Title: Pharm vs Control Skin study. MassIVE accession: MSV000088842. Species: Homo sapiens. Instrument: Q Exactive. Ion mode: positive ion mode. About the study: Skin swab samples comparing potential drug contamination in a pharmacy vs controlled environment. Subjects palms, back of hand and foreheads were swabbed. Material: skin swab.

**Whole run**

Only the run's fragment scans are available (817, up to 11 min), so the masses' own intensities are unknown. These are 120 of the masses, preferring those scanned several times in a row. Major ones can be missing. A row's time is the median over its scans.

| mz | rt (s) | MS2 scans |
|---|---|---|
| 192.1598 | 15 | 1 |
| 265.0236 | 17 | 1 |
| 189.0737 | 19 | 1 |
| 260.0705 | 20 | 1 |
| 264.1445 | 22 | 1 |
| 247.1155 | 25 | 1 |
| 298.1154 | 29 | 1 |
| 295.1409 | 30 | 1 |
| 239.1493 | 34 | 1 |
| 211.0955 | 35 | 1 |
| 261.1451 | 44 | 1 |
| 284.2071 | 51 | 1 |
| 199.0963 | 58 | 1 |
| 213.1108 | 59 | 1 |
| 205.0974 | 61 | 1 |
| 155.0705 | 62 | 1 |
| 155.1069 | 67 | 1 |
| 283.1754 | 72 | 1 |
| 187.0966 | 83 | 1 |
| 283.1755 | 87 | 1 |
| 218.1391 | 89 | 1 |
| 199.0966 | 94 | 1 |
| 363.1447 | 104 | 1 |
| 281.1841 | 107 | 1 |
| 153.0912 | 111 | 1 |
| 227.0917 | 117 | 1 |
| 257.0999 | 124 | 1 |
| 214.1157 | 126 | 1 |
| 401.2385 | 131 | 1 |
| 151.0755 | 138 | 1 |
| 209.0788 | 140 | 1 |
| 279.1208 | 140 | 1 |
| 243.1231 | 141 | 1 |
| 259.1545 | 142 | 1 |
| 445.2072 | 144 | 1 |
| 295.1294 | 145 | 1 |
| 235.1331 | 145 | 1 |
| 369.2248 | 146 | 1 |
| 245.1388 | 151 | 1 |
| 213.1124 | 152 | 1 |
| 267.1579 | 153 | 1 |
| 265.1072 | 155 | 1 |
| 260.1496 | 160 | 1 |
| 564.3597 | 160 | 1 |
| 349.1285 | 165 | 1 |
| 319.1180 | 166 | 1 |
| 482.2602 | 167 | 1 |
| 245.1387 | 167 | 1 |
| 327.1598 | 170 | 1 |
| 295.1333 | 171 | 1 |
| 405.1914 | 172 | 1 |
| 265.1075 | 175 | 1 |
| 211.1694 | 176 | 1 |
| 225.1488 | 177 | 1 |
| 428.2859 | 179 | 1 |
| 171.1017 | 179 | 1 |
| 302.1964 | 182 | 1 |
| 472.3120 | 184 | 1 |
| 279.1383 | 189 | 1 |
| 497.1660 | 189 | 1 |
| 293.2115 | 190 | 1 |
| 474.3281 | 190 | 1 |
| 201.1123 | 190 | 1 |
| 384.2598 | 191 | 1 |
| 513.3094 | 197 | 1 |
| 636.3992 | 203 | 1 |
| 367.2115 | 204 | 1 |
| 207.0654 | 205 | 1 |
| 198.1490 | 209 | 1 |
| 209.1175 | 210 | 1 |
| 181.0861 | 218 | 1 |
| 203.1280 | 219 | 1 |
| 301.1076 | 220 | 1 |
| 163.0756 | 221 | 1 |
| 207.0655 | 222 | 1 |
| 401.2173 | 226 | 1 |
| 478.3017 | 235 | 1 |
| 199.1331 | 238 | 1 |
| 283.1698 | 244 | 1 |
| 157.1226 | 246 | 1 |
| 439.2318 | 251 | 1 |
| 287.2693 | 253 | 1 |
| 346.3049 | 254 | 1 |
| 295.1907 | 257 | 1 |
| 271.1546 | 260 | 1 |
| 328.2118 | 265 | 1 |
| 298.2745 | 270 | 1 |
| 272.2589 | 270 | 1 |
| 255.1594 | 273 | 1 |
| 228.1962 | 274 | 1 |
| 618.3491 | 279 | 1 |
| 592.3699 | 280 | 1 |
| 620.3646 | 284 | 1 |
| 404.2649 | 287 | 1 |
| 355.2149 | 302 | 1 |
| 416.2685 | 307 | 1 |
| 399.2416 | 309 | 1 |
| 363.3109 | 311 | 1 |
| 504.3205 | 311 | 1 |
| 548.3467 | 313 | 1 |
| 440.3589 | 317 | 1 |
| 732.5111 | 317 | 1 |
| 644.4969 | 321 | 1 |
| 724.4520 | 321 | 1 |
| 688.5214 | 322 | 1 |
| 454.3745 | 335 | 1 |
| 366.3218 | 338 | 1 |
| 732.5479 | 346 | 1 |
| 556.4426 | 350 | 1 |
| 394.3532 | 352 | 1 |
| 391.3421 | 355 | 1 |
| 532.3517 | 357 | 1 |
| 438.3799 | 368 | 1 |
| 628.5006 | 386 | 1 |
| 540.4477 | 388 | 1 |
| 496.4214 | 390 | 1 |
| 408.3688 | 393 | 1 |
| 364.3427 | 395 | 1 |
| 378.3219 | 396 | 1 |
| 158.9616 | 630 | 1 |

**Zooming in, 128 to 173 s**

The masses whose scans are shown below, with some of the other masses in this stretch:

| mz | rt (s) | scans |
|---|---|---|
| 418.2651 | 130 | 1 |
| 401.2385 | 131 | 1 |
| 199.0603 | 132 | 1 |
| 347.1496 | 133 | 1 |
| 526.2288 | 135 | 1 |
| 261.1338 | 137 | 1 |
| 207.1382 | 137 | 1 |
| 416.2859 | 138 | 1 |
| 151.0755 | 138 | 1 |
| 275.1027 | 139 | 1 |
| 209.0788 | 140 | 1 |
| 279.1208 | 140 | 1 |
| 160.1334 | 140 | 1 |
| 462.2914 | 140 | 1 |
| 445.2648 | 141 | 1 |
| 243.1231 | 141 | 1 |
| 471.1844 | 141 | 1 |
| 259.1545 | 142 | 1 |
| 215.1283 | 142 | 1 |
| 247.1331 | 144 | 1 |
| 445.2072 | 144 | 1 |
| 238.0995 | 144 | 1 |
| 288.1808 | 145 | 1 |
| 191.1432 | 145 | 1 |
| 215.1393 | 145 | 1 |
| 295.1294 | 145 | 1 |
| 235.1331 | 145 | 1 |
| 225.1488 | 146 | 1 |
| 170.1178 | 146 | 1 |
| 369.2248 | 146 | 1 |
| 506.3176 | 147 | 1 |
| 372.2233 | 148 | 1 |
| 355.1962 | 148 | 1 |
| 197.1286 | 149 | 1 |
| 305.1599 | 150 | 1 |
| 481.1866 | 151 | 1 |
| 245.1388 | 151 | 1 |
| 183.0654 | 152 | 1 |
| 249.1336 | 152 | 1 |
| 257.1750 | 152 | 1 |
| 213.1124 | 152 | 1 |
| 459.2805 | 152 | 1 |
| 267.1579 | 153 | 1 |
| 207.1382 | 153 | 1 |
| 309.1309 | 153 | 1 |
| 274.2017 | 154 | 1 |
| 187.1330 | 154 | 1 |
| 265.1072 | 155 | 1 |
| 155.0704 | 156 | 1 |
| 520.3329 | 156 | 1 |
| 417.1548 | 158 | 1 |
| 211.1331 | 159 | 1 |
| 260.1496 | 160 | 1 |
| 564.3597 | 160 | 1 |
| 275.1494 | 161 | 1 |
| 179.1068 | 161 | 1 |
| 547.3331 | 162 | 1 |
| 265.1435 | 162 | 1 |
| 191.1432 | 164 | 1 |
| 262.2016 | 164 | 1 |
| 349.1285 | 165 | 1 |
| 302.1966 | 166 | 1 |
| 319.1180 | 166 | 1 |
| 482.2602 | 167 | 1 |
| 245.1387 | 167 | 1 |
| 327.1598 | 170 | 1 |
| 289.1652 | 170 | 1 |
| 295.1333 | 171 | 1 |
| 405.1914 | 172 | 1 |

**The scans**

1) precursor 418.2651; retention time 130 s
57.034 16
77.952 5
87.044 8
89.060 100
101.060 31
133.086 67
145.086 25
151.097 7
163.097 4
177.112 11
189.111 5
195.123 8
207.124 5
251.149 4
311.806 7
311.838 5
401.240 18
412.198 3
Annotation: Ion C17H40NO10+, likely [M+NH4]+ of C17H36O10; structure open. Class: Glycerolipids.
Fragment ions: 57.034 C3H5O+ | 87.044 C4H7O2+ | 89.060 C4H9O2+ | 101.060 C5H9O2+ | 133.086 C6H13O3+ | 145.086 C7H13O3+ | 151.097 C6H15O4+ | 163.097 C7H15O4+ | 177.112 C8H17O4+ | 195.123 C8H19O5+ | 207.124 C9H19O5+ | 401.240 C17H37O10+ (loss of NH3)
Ranked candidates for C17H36O10 [M+NH4]+: OCCOCCOCCOCCOCCOCC(O)COCCOCCO (in silico), p=0.08 | OCCOCCOCCOCCOCC(O)COCCOCCOCCO (in silico), p=0.07 | not listed, p=0.85

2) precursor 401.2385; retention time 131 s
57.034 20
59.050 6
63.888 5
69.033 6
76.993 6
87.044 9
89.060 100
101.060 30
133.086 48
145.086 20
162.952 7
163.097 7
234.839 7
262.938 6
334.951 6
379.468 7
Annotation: Comes out with scan 1, and the two masses fit one molecule, C17H36O10, as [M+NH4]+ there and [M+H]+ here. That would make the ion C17H37O10+.
Fragment ions: 57.034 C3H5O+ | 59.050 C3H7O+ | 69.033 C4H5O+ | 87.044 C4H7O2+ | 89.060 C4H9O2+ | 101.060 C5H9O2+ | 133.086 C6H13O3+ | 145.086 C7H13O3+ | 163.097 C7H15O4+
Ranked candidates for C17H36O10 [M+H]+: OCCOCCOCCOCCOCC(O)COCCOCCOCCO (in silico), p=0.08 | OCCOCCOCCOCCOCC(CO)OCCOCCOCCO (in silico), p=0.03 | not listed, p=0.89

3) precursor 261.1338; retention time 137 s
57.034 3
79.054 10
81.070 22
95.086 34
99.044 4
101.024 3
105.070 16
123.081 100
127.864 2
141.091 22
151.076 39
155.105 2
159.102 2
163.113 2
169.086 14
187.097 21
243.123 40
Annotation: Ion formula C12H21O6+; adduct and structure open.
Fragment ions: 79.054 C6H7+ | 81.070 C6H9+ | 95.086 C7H11+ | 99.044 C5H7O2+ | 105.070 C8H9+ | 123.081 C8H11O+ | 141.091 C8H13O2+ | 151.076 C9H11O2+ | 169.086 C9H13O3+ (loss of C3H8O3) | 187.097 C9H15O4+ (loss of C3H6O2) | 243.123 C12H19O5+ (loss of H2O)

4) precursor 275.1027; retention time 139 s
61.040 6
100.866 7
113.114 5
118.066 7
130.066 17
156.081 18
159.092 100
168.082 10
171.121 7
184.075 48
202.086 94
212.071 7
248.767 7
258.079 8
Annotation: Formula only (level 4): C14H14N2O4, [M+H]+.
Fragment ions: 118.066 C8H8N+ | 130.066 C9H8N+ | 156.081 C11H10N+ | 159.092 C10H11N2+ | 168.082 C12H10N+ | 184.075 C12H10NO+ (loss of C2H5NO3) | 202.086 C12H12NO2+ (loss of C2H3NO2) | 212.071 C13H10NO2+ (loss of CH5NO2)

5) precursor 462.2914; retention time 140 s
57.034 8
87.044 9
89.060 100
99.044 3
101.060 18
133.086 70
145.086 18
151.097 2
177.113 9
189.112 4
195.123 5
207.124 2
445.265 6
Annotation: Ion C19H44NO11+, likely [M+NH4]+ of C19H40O11; structure open. Class: Glycerolipids.
Fragment ions: 57.034 C3H5O+ | 87.044 C4H7O2+ | 89.060 C4H9O2+ | 101.060 C5H9O2+ | 133.086 C6H13O3+ | 145.086 C7H13O3+ | 177.113 C8H17O4+ | 195.123 C8H19O5+ | 445.265 C19H41O11+ (loss of NH3)
Ranked candidates for C19H40O11 [M+NH4]+: OCCOCCOCCOCCOCC(O)COCCOCCOCCOCCO (in silico), p=0.06 | OCCOCCOCCOCCOCCOCC(O)COCCOCCOCCO (in silico), p=0.05 | not listed, p=0.89

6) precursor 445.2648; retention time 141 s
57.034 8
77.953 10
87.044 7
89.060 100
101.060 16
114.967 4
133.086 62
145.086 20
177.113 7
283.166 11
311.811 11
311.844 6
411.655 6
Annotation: Elutes with scan 5, and together they fit one molecule, C19H40O11, as [M+NH4]+ there and [M+H]+ here. The ion is then C19H41O11+.
Fragment ions: 57.034 C3H5O+ | 87.044 C4H7O2+ | 89.060 C4H9O2+ | 101.060 C5H9O2+ | 133.086 C6H13O3+ | 145.086 C7H13O3+ | 177.113 C8H17O4+

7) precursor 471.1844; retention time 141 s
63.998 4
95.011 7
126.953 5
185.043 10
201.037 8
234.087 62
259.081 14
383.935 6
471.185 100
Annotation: Ion C20H32NaO11+, likely [M+Na]+ of C20H32O11; structure open.
Fragment ions: 95.011 C3H4NaO2+ | 185.043 C6H10NaO5+ | 201.037 C6H10NaO6+ | 234.087 C11H15NaO4+• | 259.081 C11H15O7+ | 471.185 C20H32NaO11+ precursor
Ranked candidates for C20H32O11 [M+Na]+: COc1cc(OC(CO)COC2OC(CO)C(O)C(O)C2O)c(OC)cc1CCCO, p=0.27 | COc1cc(CCCO)cc(OC)c1OC(CO)COC1OC(CO)C(O)C(O)C1O (in silico), p=0.14 | not listed, p=0.59

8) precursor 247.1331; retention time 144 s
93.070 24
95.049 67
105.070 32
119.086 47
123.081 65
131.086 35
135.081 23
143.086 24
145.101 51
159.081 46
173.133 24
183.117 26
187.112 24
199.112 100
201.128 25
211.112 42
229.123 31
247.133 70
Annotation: Ion formula C15H19O3+; adduct and structure open.
Fragment ions: 93.070 C7H9+ | 95.049 C6H7O+ | 105.070 C8H9+ | 119.086 C9H11+ | 123.081 C8H11O+ | 131.086 C10H11+ | 135.081 C9H11O+ | 143.086 C11H11+ | 145.101 C11H13+ | 159.081 C11H11O+ (loss of C4H8O2) | 173.133 C13H17+ (loss of C2H2O3) | 183.117 C14H15+ (loss of CH2O2 + H2O) | 187.112 C13H15O+ (loss of C2H4O2) | 199.112 C14H15O+ (loss of CH4O2) | 201.128 C14H17O+ (loss of CH2O2) | 211.112 C15H15O+ (loss of 2 H2O) | 229.123 C15H17O2+ (loss of H2O) | 247.133 C15H19O3+ precursor

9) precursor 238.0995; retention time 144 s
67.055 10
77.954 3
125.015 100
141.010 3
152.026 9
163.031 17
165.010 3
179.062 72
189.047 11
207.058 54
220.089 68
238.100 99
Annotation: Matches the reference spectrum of Ketamine. Formula C13H16ClNO, ion [M+H]+, structure CNC1(c2ccccc2Cl)CCCCC1=O.
Fragment ions: 67.055 C5H7+ | 125.015 C7H6Cl+ chlorobenzyl | 141.010 C7H6ClO+ (loss of C6H11N) | 152.026 C8H7ClN+ (loss of C5H10O) | 163.031 C10H8Cl+ (loss of C3H9NO) | 165.010 C9H6ClO+ (loss of C4H11N) | 179.062 C11H12Cl+ (loss of C2H5NO) | 189.047 C12H10Cl+ | 207.058 C12H12ClO+ (loss of CH5N) | 220.089 C13H15ClN+ (loss of H2O) | 238.100 C13H17ClNO+ precursor

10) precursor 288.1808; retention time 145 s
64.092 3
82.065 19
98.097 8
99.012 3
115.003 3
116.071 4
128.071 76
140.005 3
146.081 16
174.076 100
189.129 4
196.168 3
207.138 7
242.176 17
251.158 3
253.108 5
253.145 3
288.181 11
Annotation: Ion C14H26NO5+, likely [M+H]+ of C14H25NO5; structure open.
Fragment ions: 82.065 C5H8N+ | 98.097 C6H12N+ | 116.071 C5H10NO2+ | 128.071 C6H10NO2+ | 146.081 C6H12NO3+ | 174.076 C7H12NO4+ | 207.138 C13H19O2+ | 242.176 C13H24NO3+ (loss of CH2O2) | 288.181 C14H26NO5+ precursor

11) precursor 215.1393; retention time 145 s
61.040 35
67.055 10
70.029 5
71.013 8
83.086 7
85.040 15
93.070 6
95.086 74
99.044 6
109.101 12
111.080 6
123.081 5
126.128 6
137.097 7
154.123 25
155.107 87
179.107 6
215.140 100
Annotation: [M+H]+ of C10H18N2O3; best candidate, uncertain: Dethiobiotin, CC1NC(=O)NC1CCCCCC(=O)O.
Fragment ions: 67.055 C5H7+ | 70.029 C3H4NO+ | 71.013 C3H3O2+ | 83.086 C6H11+ | 85.040 C3H5N2O+ | 93.070 C7H9+ | 95.086 C7H11+ | 99.044 C5H7O2+ | 109.101 C8H13+ | 111.080 C7H11O+ | 123.081 C8H11O+ (loss of C2H8N2O2) | 126.128 C8H16N+ (loss of C2H3NO3) | 137.097 C9H13O+ (loss of CH6N2O2) | 154.123 C9H16NO+ (loss of CH3NO2) | 155.107 C9H15O2+ (loss of CH4N2O) | 215.140 C10H19N2O3+ precursor
Ranked candidates for C10H18N2O3 [M+H]+: Dethiobiotin, CC1NC(=O)NC1CCCCCC(=O)O, p=0.59 | not listed, p=0.41

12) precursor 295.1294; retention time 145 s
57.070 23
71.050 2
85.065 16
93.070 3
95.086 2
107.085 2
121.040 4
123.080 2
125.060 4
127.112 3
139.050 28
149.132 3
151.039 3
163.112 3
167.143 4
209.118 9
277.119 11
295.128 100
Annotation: Ion C14H19N2O5+, likely [M+H]+ of C14H18N2O5; structure open.
Fragment ions: 57.070 C4H9+ | 71.050 C4H7O+ | 85.065 C5H9O+ | 93.070 C7H9+ | 95.086 C7H11+ | 107.085 C8H11+ | 121.040 C6H5N2O+ | 123.080 C8H11O+ | 125.060 C7H9O2+ | 127.112 C8H15O+ | 139.050 C6H7N2O2+ | 149.132 C11H17+ | 151.039 C8H7O3+ | 163.112 C11H15O+ | 167.143 C11H19O+ | 209.118 C12H17O3+ (loss of C2H2N2O2) | 277.119 C14H17N2O4+ (loss of H2O) | 295.128 C14H19N2O5+ precursor

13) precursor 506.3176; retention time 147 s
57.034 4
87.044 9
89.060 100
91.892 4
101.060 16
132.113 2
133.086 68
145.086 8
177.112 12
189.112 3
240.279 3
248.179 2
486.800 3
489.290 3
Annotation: Ion C21H48NO12+, likely [M+NH4]+ of C21H44O12; structure open.
Fragment ions: 57.034 C3H5O+ | 87.044 C4H7O2+ | 89.060 C4H9O2+ | 101.060 C5H9O2+ | 133.086 C6H13O3+ | 145.086 C7H13O3+ | 177.112 C8H17O4+
Ranked candidates for C21H44O12 [M+NH4]+: OCCOCCOCCOCCOCCOCC(O)COCCOCCOCCOCCO (in silico), p=0.06 | OCCOCCOCCOCCOCCOCCOCC(O)COCCOCCOCCO (in silico), p=0.06 | not listed, p=0.88

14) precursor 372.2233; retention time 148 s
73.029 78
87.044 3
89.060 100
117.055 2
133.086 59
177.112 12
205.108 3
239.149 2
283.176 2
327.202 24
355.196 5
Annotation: Ion C15H34NO9+, likely [M+NH4]+ of C15H30O9; structure open.
Fragment ions: 73.029 C3H5O2+ | 89.060 C4H9O2+ | 133.086 C6H13O3+ | 177.112 C8H17O4+ | 327.202 C14H31O8+ (loss of CH3NO) | 355.196 C15H31O9+ (loss of NH3)
Ranked candidates for C15H30O9 [M+NH4]+: O=COCCOCCOCCOCCOCCOCCOCCO (in silico), p=0.22 | O=C(O)CCOCCOCCOCCOCCOCCOCCO, p=0.05 | not listed, p=0.73

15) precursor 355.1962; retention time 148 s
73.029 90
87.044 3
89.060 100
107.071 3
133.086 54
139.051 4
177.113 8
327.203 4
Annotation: Elutes with scan 14, and the two masses fit one molecule, C15H30O9, as [M+NH4]+ there and [M+H]+ here. So this ion is probably C15H31O9+.
Fragment ions: 73.029 C3H5O2+ | 89.060 C4H9O2+ | 133.086 C6H13O3+ | 177.113 C8H17O4+
Ranked candidates for C15H30O9 [M+H]+: O=COCCOCCOCCOCCOCCOCCOCCO (in silico), p=0.22 | not listed, p=0.78

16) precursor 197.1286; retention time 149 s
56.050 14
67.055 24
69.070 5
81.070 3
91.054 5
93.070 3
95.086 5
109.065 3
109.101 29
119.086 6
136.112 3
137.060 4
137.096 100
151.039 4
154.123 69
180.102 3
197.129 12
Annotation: Comes out with scan 11, and the two masses fit one molecule, C10H18N2O3, as [M+H]+ there and [M+H-H2O]+ here. That would make the ion C10H17N2O2+.
Fragment ions: 56.050 C3H6N+ | 67.055 C5H7+ | 69.070 C5H9+ | 91.054 C7H7+ | 95.086 C7H11+ | 109.101 C8H13+ (loss of C2H4N2O2) | 119.086 C9H11+ (loss of CH6N2O2) | 137.096 C9H13O+ (loss of CH4N2O) | 154.123 C9H16NO+ (loss of HNCO) | 197.129 C10H17N2O2+ precursor

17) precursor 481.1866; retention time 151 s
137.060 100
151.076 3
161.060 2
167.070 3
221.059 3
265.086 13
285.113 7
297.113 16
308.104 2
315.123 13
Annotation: Tentative composition C27H29O8+.
Fragment ions: 137.060 C8H9O2+ | 265.086 C17H13O3+ | 285.113 C17H17O4+ | 297.113 C18H17O4+ | 315.123 C18H19O5+

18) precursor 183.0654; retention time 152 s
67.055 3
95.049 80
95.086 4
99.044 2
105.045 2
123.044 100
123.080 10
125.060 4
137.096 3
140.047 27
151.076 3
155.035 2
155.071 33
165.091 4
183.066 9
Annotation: [M+H]+, C9H10O4, COc1cc(C=O)cc(OC)c1O, Syringaldehyde [level 2].
Fragment ions: 67.055 C5H7+ | 95.049 C6H7O+ (loss of C3H4O3) | 123.044 C7H7O2+ (loss of C2H4O2) | 140.047 C7H8O3+• | 155.071 C8H11O3+ (loss of CO) | 183.066 C9H11O4+ precursor

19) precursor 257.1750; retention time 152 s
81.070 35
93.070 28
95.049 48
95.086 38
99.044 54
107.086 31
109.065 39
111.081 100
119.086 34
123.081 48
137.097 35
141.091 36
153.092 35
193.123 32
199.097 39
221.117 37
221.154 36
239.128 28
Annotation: Ion formula C14H25O4+; adduct and structure open.
Fragment ions: 81.070 C6H9+ | 93.070 C7H9+ | 95.049 C6H7O+ | 95.086 C7H11+ | 99.044 C5H7O2+ | 107.086 C8H11+ | 109.065 C7H9O+ | 111.081 C7H11O+ | 119.086 C9H11+ | 123.081 C8H11O+ | 137.097 C9H13O+ | 141.091 C8H13O2+ | 153.092 C9H13O2+ | 193.123 C12H17O2+ | 199.097 C10H15O4+ (loss of C4H10) | 221.154 C14H21O2+ (loss of 2 H2O)

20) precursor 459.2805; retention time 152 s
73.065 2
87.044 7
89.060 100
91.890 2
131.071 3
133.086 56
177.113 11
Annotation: decaethylene glycol, OCCOCCOCCOCCOCCOCCOCCOCCOCCOCCO; C20H42O11, [M+H]+. No standard was run. Class: Organooxygen compounds.
Fragment ions: 87.044 C4H7O2+ | 89.060 C4H9O2+ (piece *CCOCCO) | 133.086 C6H13O3+ (piece *CCOCCOCCO) | 177.113 C8H17O4+ (piece *CCOCCOCCOCCO)
Ranked candidates for C20H42O11 [M+H]+: decaethylene glycol, OCCOCCOCCOCCOCCOCCOCCOCCOCCOCCO, p=0.92 | not listed, p=0.08

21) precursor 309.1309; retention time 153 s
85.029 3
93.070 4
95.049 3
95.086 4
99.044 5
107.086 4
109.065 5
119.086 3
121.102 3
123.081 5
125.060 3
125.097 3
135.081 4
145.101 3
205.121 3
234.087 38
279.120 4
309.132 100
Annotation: Ion C14H22NaO6+, likely [M+Na]+ of C14H22O6; structure open.
Fragment ions: 85.029 C4H5O2+ | 93.070 C7H9+ | 95.049 C6H7O+ | 95.086 C7H11+ | 99.044 C5H7O2+ | 107.086 C8H11+ | 109.065 C7H9O+ | 119.086 C9H11+ | 121.102 C9H13+ | 123.081 C8H11O+ | 125.060 C7H9O2+ | 125.097 C8H13O+ | 135.081 C9H11O+ | 145.101 C11H13+ | 234.087 C11H15NaO4+• | 309.132 C14H22NaO6+ precursor
Ranked candidates for C14H22O6 [M+Na]+: COc1cc(CCCO)cc(OC)c1OC(CO)CO, p=0.52 | not listed, p=0.48

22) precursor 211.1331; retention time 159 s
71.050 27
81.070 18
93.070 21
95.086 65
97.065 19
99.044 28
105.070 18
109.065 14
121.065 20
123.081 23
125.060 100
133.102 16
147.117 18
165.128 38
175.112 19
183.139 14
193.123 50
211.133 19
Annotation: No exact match. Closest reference: 2-(6-hydroxy-6-methyloctyl)-2H-furan-5-one, CCC(C)(O)CCCCCC1C=CC(=O)O1 ([M+H-H2O]+ 209.1536), shifted by +1.9793 (+O -CH2). 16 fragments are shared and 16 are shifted. Ion formula C12H19O3+. The formula is firmer than the structure.
Fragment ions: 71.050 C4H7O+ | 81.070 C6H9+ | 93.070 C7H9+ | 95.086 C7H11+ | 97.065 C6H9O+ | 99.044 C5H7O2+ | 105.070 C8H9+ | 109.065 C7H9O+ | 121.065 C8H9O+ (loss of C4H10O2) | 123.081 C8H11O+ (loss of C4H8O2) | 125.060 C7H9O2+ (loss of C5H10O) | 133.102 C10H13+ (loss of C2H6O3) | 147.117 C11H15+ (loss of CH2O2 + H2O) | 165.128 C11H17O+ (loss of CH2O2) | 175.112 C12H15O+ (loss of 2 H2O) | 193.123 C12H17O2+ (loss of H2O) | 211.133 C12H19O3+ precursor

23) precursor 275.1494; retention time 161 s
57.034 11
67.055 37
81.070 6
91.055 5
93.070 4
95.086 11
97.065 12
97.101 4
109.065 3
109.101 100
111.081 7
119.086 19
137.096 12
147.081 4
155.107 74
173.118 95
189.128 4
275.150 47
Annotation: Tentative composition C13H23O6+.
Fragment ions: 57.034 C3H5O+ | 67.055 C5H7+ | 81.070 C6H9+ | 91.055 C7H7+ | 93.070 C7H9+ | 95.086 C7H11+ | 97.065 C6H9O+ | 97.101 C7H13+ | 109.101 C8H13+ | 111.081 C7H11O+ | 119.086 C9H11+ | 137.096 C9H13O+ | 155.107 C9H15O2+ | 173.118 C9H17O3+ | 275.150 C13H23O6+ precursor

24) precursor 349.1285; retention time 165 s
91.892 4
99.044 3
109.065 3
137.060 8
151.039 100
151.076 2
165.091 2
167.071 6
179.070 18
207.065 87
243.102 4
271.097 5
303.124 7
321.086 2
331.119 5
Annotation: Ion formula C18H21O7+; adduct and structure open.
Fragment ions: 137.060 C8H9O2+ | 151.039 C8H7O3+ | 167.071 C9H11O3+ | 179.070 C10H11O3+ | 207.065 C11H11O4+ | 243.102 C15H15O3+ | 271.097 C16H15O4+ (loss of C2H6O3) | 303.124 C17H19O5+ (loss of CH2O2) | 331.119 C18H19O6+ (loss of H2O)

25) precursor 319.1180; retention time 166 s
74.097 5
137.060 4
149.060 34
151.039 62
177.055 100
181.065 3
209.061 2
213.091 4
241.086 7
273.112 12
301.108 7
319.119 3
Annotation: Ion C17H19O6+, likely [M+H]+ of C17H18O6; structure open.
Fragment ions: 149.060 C9H9O2+ | 151.039 C8H7O3+ | 177.055 C10H9O3+ | 241.086 C15H13O3+ (loss of C2H6O3) | 273.112 C16H17O4+ (loss of CH2O2) | 301.108 C17H17O5+ (loss of H2O) | 319.119 C17H19O6+ precursor
Ranked candidates for C17H18O6 [M+H]+: COc1cc(C(=O)C(CO)c2ccc(O)c(OC)c2)ccc1O, p=0.41 | Erone, COc1cc(C(=O)C(CO)Oc2ccccc2OC)ccc1O, p=0.18 | COc1ccc(C(=O)C(O)Cc2ccc(O)c(OC)c2)c(O)c1, p=0.07 | COc1ccc(O)c(C(=O)C(CO)c2ccc(OC)c(O)c2)c1, p=0.04 | not listed, p=0.30

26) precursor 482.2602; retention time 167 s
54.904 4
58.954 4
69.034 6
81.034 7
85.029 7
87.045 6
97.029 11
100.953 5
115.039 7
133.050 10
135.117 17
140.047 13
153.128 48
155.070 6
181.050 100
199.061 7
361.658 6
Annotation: Ion C21H40NO11+, likely [M+NH4]+ of C21H36O11; structure open.
Fragment ions: 69.034 C4H5O+ | 81.034 C5H5O+ | 85.029 C4H5O2+ | 87.045 C4H7O2+ | 97.029 C5H5O2+ | 115.039 C5H7O3+ | 133.050 C5H9O4+ | 135.117 C10H15+ | 140.047 C7H8O3+• | 153.128 C10H17O+ | 155.070 C8H11O3+ | 181.050 C9H9O4+ | 199.061 C9H11O5+

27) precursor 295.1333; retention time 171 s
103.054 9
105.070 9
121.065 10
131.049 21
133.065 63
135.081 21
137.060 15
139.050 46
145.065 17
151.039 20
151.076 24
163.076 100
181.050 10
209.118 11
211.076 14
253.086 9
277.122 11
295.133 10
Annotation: Ion formula C19H19O3+; adduct and structure open.
Fragment ions: 103.054 C8H7+ | 105.070 C8H9+ | 121.065 C8H9O+ | 131.049 C9H7O+ | 133.065 C9H9O+ | 135.081 C9H11O+ | 137.060 C8H9O2+ | 145.065 C10H9O+ | 151.039 C8H7O3+ | 151.076 C9H11O2+ | 163.076 C10H11O2+ | 211.076 C14H11O2+ (loss of C5H8O) | 253.086 C16H13O3+ (loss of C3H6) | 277.122 C19H17O2+ (loss of H2O) | 295.133 C19H19O3+ precursor

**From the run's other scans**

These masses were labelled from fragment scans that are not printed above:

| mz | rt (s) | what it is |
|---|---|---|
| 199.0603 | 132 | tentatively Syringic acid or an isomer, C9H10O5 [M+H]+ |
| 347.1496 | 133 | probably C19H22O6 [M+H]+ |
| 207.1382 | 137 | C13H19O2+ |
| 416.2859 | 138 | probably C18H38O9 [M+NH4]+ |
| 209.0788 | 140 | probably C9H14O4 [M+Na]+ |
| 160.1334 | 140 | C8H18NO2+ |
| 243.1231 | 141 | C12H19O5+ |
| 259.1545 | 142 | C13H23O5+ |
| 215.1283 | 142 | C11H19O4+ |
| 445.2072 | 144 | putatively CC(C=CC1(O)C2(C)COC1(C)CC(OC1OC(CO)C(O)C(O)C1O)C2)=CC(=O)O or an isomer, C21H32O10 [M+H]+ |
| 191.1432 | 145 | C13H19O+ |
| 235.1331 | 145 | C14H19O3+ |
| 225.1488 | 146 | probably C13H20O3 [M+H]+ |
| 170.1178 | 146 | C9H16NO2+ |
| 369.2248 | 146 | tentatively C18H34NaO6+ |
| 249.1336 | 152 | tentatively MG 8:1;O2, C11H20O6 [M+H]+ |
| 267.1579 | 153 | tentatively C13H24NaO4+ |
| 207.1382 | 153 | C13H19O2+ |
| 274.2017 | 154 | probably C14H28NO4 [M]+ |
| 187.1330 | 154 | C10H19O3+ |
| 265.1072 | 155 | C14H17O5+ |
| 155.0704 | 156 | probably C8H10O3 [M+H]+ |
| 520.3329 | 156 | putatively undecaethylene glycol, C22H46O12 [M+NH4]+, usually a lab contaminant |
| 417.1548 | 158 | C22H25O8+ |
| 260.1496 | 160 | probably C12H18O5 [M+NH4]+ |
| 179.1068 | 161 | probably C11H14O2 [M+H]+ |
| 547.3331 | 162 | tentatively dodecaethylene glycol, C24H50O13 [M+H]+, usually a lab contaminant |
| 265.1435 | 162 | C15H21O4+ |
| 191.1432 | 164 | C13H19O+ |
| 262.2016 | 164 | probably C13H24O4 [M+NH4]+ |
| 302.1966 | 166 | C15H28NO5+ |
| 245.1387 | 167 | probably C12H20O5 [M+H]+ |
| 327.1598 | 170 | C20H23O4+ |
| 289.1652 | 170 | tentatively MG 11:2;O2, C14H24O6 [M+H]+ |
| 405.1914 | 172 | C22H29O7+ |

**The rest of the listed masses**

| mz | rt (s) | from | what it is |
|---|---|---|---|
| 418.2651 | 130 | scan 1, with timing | probably [M+NH4]+ of the molecule that gives 401.2385 (C17H36O10) |
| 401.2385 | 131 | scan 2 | probably C17H36O10 [M+H]+ |
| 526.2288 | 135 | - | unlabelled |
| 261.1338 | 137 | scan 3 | C12H21O6+ |
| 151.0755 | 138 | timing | probably [M+H-2H2O]+ of the molecule that gives 209.0788 (C9H14O4) |
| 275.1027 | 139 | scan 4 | probably C14H14N2O4 [M+H]+ |
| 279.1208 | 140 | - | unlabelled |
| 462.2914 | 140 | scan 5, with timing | probably [M+NH4]+ of the molecule that gives 445.2648 (C19H40O11) |
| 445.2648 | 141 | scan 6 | probably C19H40O11 [M+H]+ |
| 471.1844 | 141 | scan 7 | probably C20H32O11 [M+Na]+ |
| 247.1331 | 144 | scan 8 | C15H19O3+ |
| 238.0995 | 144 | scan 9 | putatively Ketamine, C13H16ClNO [M+H]+ |
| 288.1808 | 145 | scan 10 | probably C14H25NO5 [M+H]+ |
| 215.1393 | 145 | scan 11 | tentatively Dethiobiotin, C10H18N2O3 [M+H]+ |
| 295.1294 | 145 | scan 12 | probably C14H18N2O5 [M+H]+ |
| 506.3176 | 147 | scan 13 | probably C21H44O12 [M+NH4]+ |
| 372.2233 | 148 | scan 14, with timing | probably [M+NH4]+ of the molecule that gives 355.1962 (C15H30O9) |
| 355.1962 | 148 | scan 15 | probably C15H30O9 [M+H]+ |
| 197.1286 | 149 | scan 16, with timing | probably [M+H-H2O]+ of the molecule that gives 215.1393 (tentatively Dethiobiotin) |
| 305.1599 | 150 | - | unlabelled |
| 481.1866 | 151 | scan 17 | tentatively C27H29O8+ |
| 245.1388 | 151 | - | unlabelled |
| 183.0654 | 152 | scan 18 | putatively Syringaldehyde, C9H10O4 [M+H]+ |
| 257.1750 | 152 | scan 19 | C14H25O4+ |
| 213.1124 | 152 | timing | probably [M+H-2H2O]+ of the molecule that gives 249.1336 (tentatively MG 8:1;O2) |
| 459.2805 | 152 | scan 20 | decaethylene glycol, C20H42O11 [M+H]+, usually a lab contaminant |
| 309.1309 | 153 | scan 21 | probably C14H22O6 [M+Na]+ |
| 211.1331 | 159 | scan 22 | C12H19O3+ |
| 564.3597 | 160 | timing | probably [M+NH4]+ of the molecule that gives 547.3331 (tentatively dodecaethylene glycol), usually a lab contaminant |
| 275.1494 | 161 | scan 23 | tentatively C13H23O6+ |
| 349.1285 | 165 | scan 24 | C18H21O7+ |
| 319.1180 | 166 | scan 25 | probably C17H18O6 [M+H]+ |
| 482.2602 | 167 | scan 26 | probably C21H36O11 [M+NH4]+ |
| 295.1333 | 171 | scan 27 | C19H19O3+ |

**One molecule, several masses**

- At 131 s, 2 masses probably come from one molecule, C17H36O10: 401.2385 [M+H]+ and 418.2651 [M+NH4]+.
- At 140 s, 2 masses probably come from one molecule, C9H14O4: 209.0788 [M+Na]+ and 151.0755 [M+H-2H2O]+.
- At 141 s, 2 masses probably come from one molecule, C19H40O11: 445.2648 [M+H]+ and 462.2914 [M+NH4]+.
- At 145 s, 2 masses probably come from one molecule, tentatively Dethiobiotin (C10H18N2O3): 215.1393 [M+H]+ and 197.1286 [M+H-H2O]+.
- At 148 s, 2 masses probably come from one molecule, C15H30O9: 355.1962 [M+H]+ and 372.2233 [M+NH4]+.
- At 152 s, 2 masses probably come from one molecule, tentatively MG 8:1;O2 (C11H20O6): 249.1336 [M+H]+ and 213.1124 [M+H-2H2O]+.
- At 162 s, 2 masses probably come from one molecule, tentatively dodecaethylene glycol (C24H50O13), usually a lab contaminant: 547.3331 [M+H]+ and 564.3597 [M+NH4]+.